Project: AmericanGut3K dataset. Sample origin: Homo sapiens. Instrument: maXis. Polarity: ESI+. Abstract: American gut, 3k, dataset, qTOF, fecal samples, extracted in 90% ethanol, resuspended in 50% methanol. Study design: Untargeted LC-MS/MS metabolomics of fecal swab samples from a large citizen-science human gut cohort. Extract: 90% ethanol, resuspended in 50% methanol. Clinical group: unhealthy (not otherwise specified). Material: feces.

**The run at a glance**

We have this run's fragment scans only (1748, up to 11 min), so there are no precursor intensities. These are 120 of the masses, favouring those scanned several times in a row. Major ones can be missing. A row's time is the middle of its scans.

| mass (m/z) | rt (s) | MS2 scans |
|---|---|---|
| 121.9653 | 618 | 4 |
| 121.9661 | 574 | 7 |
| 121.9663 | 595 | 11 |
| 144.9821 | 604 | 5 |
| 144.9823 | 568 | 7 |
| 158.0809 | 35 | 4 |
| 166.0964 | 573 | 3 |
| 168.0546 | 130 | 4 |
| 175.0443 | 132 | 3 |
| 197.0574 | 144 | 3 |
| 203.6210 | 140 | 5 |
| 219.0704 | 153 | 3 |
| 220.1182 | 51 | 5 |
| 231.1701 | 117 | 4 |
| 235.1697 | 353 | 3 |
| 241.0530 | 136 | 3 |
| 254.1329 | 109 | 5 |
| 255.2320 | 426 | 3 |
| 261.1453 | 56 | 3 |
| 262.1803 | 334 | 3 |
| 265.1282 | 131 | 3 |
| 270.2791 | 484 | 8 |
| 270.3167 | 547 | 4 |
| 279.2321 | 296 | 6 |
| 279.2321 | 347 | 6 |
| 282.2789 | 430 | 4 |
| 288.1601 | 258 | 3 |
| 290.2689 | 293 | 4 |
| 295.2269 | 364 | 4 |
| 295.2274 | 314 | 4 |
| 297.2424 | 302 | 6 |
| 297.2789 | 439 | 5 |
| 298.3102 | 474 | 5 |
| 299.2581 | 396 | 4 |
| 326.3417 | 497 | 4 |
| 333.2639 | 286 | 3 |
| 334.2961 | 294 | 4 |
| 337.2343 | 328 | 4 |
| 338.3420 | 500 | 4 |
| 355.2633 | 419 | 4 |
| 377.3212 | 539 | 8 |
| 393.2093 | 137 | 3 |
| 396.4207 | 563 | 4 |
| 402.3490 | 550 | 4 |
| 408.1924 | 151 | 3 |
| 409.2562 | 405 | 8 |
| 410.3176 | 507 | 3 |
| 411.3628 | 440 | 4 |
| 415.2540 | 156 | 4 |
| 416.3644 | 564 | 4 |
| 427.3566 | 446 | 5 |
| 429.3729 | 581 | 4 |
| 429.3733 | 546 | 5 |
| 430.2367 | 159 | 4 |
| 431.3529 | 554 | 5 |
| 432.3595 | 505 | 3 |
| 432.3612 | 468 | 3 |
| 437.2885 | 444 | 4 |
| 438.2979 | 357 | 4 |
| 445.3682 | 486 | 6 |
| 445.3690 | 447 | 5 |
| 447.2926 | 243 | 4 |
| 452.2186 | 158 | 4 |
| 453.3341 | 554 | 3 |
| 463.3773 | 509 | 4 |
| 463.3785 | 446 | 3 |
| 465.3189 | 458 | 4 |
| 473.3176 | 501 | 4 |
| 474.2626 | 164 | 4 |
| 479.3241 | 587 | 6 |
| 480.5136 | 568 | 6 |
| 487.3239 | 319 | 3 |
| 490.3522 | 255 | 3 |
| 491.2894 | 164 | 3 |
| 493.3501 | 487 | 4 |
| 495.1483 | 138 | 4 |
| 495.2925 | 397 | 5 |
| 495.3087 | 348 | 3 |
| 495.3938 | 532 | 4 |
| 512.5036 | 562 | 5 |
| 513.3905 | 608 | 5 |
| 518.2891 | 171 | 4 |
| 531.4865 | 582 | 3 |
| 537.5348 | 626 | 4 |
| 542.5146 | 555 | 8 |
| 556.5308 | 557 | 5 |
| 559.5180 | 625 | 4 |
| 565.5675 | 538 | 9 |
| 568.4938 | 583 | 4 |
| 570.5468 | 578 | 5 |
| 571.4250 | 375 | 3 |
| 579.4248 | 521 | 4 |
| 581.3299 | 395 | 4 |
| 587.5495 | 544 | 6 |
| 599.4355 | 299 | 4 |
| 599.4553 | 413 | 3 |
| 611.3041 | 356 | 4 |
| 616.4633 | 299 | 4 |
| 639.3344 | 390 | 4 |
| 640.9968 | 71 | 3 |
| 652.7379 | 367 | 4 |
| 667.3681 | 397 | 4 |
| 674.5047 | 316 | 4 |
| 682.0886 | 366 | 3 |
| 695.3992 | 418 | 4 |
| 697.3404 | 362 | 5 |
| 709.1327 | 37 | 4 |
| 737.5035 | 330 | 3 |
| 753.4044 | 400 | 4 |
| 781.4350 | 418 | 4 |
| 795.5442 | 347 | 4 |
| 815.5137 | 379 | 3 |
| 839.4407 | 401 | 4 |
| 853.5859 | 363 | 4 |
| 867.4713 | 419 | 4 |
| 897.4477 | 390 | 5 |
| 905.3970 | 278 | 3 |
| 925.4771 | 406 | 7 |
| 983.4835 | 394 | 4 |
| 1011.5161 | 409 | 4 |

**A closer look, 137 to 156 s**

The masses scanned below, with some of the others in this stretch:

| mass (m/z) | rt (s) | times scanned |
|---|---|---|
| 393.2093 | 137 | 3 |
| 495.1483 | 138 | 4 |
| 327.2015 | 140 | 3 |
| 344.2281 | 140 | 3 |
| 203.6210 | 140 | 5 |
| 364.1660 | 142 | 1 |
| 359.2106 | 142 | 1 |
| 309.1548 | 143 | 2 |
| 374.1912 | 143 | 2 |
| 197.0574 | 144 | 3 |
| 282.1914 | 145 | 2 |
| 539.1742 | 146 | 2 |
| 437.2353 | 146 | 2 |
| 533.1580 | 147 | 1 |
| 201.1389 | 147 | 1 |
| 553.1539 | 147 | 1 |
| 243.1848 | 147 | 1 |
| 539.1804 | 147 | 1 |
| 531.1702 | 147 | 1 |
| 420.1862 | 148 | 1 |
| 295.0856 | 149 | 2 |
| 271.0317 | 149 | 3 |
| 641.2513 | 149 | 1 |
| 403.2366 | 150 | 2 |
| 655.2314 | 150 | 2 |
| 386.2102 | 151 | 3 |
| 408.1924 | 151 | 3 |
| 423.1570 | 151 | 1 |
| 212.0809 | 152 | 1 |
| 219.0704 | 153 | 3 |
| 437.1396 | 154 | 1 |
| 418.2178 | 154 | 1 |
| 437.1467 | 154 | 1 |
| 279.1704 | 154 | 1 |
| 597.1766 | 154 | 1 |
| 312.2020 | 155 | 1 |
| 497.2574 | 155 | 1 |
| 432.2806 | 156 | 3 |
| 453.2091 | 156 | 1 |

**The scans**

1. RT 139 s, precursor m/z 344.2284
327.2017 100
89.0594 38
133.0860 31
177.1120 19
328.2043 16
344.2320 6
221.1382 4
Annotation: C14H30O8, seen as [M+NH4]+; assigned to heptaethylene glycol, OCCOCCOCCOCCOCCOCCOCCO. Confidence 0.97. Likely class: Organooxygen compounds.
Peaks: 89.0594: C4H9O2+ from *CCOCCO | 177.1120: C8H17O4+ from *CCOCCOCCOCCO | 327.2017: C14H31O8+ (loss of NH3)
Chance of each structure for C14H30O8 [M+NH4]+: heptaethylene glycol, OCCOCCOCCOCCOCCOCCOCCO 97% | none of these 3%

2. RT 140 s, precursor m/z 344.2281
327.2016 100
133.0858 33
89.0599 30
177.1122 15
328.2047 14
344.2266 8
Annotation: C14H30O8, seen as [M+NH4]+; assigned to heptaethylene glycol, OCCOCCOCCOCCOCCOCCOCCO. Confidence 0.97. Likely class: Organooxygen compounds.
Peaks: 89.0599: C4H9O2+ from *CCOCCO | 177.1122: C8H17O4+ from *CCOCCOCCOCCO | 327.2016: C14H31O8+ (loss of NH3) | 344.2266: precursor
Chance of each structure for C14H30O8 [M+NH4]+: heptaethylene glycol, OCCOCCOCCOCCOCCOCCOCCO 97% | none of these 3%

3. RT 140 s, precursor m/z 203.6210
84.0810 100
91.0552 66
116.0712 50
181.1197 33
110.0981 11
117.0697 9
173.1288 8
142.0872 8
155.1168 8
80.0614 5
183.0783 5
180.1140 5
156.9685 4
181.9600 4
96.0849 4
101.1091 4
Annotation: Unassigned.

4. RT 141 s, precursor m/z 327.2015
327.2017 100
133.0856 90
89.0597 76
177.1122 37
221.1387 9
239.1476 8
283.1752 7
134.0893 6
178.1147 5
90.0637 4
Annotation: Appears at about the same time as scan 1, and together they fit one molecule, C14H30O8, as [M+NH4]+ there and [M+H]+ here. The ion is then C14H31O8+.
Peaks: 89.0597: C4H9O2+ | 177.1122: C8H17O4+ | 221.1387: C10H21O5+ | 239.1476: C10H23O6+ (loss of C4H8O2) | 283.1752: C12H27O7+ (loss of C2H4O) | 327.2017: precursor

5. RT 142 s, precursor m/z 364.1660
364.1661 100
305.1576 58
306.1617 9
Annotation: Composition C21H22N3O3+; not identified further. This scan alone may not settle the call.

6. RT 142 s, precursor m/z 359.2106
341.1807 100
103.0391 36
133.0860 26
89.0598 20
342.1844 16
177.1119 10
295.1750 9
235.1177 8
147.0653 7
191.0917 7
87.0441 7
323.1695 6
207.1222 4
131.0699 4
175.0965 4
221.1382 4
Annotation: Reads as magnesium adduct ion (MgC17H35O4S+). Confidence 0.81.

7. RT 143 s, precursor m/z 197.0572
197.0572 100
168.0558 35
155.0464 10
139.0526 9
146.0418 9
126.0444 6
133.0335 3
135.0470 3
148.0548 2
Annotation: Ion formula probably C11H10NaO2+. This ion alone may not settle the call.

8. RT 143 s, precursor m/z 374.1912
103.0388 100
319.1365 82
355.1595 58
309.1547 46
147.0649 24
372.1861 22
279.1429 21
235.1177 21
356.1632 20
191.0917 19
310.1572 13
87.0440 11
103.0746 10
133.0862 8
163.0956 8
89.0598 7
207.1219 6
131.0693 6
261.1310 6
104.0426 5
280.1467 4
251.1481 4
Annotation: Fragments with one fitting formula: 103.0388 C4H7O3+, 89.0598 C4H9O2+, 87.0440 C4H7O2+.

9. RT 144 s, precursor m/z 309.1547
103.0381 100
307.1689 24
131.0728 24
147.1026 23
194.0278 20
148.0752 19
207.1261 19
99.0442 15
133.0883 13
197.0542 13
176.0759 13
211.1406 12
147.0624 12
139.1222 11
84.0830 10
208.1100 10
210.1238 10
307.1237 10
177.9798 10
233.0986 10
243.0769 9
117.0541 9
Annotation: Ion formula probably C13H25O8+. This scan alone may not settle the call.

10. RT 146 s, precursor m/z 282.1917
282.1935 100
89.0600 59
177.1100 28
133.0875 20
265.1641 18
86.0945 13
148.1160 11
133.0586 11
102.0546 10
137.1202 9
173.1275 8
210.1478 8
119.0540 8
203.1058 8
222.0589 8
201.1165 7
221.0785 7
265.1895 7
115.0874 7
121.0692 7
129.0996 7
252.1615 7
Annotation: Mass differences fit NH3 to 265.1641. Fragments with one fitting formula: 89.0600 C4H9O2+.

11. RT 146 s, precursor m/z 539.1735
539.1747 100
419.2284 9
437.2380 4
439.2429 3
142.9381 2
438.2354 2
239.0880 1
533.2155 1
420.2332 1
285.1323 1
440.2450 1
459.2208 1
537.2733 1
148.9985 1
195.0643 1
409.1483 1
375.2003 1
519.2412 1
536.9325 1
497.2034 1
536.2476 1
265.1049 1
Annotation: Unknown.

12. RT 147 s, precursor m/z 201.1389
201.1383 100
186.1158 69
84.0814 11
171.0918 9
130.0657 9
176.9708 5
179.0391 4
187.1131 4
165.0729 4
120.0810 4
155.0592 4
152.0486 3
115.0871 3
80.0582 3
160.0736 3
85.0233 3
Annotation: Ion formula probably C13H17N2+. This spectrum alone may not be enough to confirm it. Confidence 0.84.
Peaks: 84.0814: C5H10N+ | 120.0810: C8H10N+ (loss of C5H7N) | 130.0657: C9H8N+ (loss of C4H9N) | 171.0918: C11H11N2+ (loss of C2H6) | 186.1158: C12H14N2+• | 201.1383: precursor

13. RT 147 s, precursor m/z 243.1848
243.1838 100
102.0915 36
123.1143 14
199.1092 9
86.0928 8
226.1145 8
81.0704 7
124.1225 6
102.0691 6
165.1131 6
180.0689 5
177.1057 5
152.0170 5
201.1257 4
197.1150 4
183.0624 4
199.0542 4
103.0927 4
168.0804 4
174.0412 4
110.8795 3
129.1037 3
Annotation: Fragments with one fitting formula: 81.0704 C6H9+.

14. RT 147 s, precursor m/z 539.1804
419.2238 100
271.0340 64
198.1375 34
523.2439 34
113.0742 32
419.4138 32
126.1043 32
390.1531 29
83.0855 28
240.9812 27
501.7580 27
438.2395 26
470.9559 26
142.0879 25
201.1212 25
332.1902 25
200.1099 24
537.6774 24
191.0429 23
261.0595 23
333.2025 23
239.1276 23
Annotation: Fragments with one fitting formula: 83.0855 C6H11+.

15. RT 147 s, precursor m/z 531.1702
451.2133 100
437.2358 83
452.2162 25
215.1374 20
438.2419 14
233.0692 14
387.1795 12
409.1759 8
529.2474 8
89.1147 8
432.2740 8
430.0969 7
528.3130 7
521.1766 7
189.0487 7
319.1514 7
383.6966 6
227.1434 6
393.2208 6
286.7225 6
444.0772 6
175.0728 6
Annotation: Mass differences fit SO3 to 451.2133.

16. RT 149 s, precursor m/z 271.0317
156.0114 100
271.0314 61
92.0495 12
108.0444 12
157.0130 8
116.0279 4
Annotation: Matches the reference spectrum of sulfamethizole. Formula C9H10N4O2S2, ion [M+H]+, structure Cc1nnc(NS(=O)(=O)c2ccc(N)cc2)s1. A positional isomer or stereoisomer could give the same spectrum. (Benzenoids / Benzene and substituted derivatives).
Peaks: 92.0495: C6H6N+ from *c1ccc(N)cc1 | 108.0444: C6H6NO+ | 116.0279: C3H6N3S+ | 156.0114: C6H6NO2S+ from *S(=O)(=O)c1ccc(N)cc1 | 271.0314: precursor

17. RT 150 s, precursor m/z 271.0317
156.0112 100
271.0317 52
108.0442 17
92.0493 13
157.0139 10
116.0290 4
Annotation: Neutral formula C9H10N4O2S2 ([M+H]+); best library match sulfamethizole, SMILES Cc1nnc(NS(=O)(=O)c2ccc(N)cc2)s1.
Peaks: 92.0493: C6H6N+ from *c1ccc(N)cc1 | 108.0442: C6H6NO+ | 156.0112: C6H6NO2S+ from *S(=O)(=O)c1ccc(N)cc1 | 271.0317: precursor

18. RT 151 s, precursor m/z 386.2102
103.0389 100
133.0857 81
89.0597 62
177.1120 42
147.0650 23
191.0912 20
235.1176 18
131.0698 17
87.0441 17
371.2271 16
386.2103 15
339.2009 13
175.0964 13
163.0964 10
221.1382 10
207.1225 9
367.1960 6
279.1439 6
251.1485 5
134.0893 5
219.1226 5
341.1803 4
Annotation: Reads as magnesium adduct ion (MgC13H34N2O9+). Confidence 0.74.

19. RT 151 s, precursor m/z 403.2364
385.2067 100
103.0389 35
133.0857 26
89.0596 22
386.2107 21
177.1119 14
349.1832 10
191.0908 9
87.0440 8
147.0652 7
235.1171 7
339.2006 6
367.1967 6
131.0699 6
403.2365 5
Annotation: Reads as magnesium adduct ion (MgC14H36N4O6Na+). Confidence 0.73.

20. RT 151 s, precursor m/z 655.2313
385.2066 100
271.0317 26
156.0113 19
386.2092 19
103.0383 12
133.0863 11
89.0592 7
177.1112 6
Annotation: Fragments with one fitting formula: 103.0383 C4H7O3+, 89.0592 C4H9O2+.

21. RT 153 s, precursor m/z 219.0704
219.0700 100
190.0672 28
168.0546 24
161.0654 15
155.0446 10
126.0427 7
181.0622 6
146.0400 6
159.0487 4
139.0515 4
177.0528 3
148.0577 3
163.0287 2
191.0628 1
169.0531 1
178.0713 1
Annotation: Mass differences fit C2H4O2 to 159.0487.

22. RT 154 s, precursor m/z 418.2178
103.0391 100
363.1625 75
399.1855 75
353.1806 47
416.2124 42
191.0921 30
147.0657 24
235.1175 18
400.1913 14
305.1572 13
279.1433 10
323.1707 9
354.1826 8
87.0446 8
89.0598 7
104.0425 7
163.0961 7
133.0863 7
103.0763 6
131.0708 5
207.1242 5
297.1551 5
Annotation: Fragments with one fitting formula: 131.0708 C6H11O3+, 103.0391 C4H7O3+, 89.0598 C4H9O2+, 87.0446 C4H7O2+.

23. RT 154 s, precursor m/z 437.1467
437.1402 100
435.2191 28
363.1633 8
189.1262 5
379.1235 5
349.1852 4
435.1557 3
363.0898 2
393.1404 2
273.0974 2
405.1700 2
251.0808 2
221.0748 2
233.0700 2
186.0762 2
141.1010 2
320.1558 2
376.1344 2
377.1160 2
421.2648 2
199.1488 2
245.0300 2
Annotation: No annotation.

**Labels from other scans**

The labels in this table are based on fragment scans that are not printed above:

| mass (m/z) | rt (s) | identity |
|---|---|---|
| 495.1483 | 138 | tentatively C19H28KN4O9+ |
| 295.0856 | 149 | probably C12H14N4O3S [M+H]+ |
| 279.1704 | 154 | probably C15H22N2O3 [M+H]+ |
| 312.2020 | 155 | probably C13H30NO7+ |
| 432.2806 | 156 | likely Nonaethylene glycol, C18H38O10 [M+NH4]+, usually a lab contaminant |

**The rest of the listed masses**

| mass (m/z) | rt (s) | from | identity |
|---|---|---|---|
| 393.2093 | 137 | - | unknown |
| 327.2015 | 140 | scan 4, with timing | probably [M+H]+ of the molecule that gives 344.2281 (heptaethylene glycol), usually a lab contaminant |
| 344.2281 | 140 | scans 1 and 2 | heptaethylene glycol, C14H30O8 [M+NH4]+, usually a lab contaminant |
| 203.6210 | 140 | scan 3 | unknown |
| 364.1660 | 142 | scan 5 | probably C21H22N3O3+ |
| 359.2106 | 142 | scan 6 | probably a magnesium adduct ion, in a PEG-type series, so probably a contaminant |
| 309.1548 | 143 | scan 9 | tentatively C13H25O8+ |
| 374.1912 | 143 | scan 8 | unknown |
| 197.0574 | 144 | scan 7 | tentatively C11H10NaO2+, in a PEG-type series, so probably a contaminant |
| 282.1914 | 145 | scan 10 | unknown |
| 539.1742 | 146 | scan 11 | unknown |
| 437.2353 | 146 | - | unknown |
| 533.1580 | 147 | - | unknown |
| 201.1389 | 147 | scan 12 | tentatively C13H17N2+ |
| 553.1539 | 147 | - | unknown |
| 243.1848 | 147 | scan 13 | unknown |
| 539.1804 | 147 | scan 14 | unknown |
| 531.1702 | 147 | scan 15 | unknown |
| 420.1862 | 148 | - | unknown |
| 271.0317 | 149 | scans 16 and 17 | putatively sulfamethizole, C9H10N4O2S2 [M+H]+, often an added standard |
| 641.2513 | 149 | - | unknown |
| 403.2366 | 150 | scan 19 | probably a magnesium adduct ion, in a PEG-type series, so probably a contaminant |
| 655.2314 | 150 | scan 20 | unknown |
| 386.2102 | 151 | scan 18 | probably a magnesium adduct ion |
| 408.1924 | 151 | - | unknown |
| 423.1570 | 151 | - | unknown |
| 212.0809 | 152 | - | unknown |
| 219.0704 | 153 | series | likely a PEG-type polymer or detergent, in a series with steps of C2H4O |
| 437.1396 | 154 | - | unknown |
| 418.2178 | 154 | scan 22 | unknown |
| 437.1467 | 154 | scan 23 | unknown |
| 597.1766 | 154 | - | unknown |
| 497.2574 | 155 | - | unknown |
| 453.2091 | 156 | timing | probably [M+K]+ of the molecule that gives 432.2806 (likely Nonaethylene glycol), usually a lab contaminant |

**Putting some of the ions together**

- At 140 s, 2 masses probably come from one molecule, heptaethylene glycol (C14H30O8), usually a lab contaminant: 344.2281 [M+NH4]+ and 327.2015 [M+H]+.
- At 156 s, 2 masses probably come from one molecule, likely Nonaethylene glycol (C18H38O10), usually a lab contaminant: 432.2806 [M+NH4]+ and 453.2091 [M+K]+.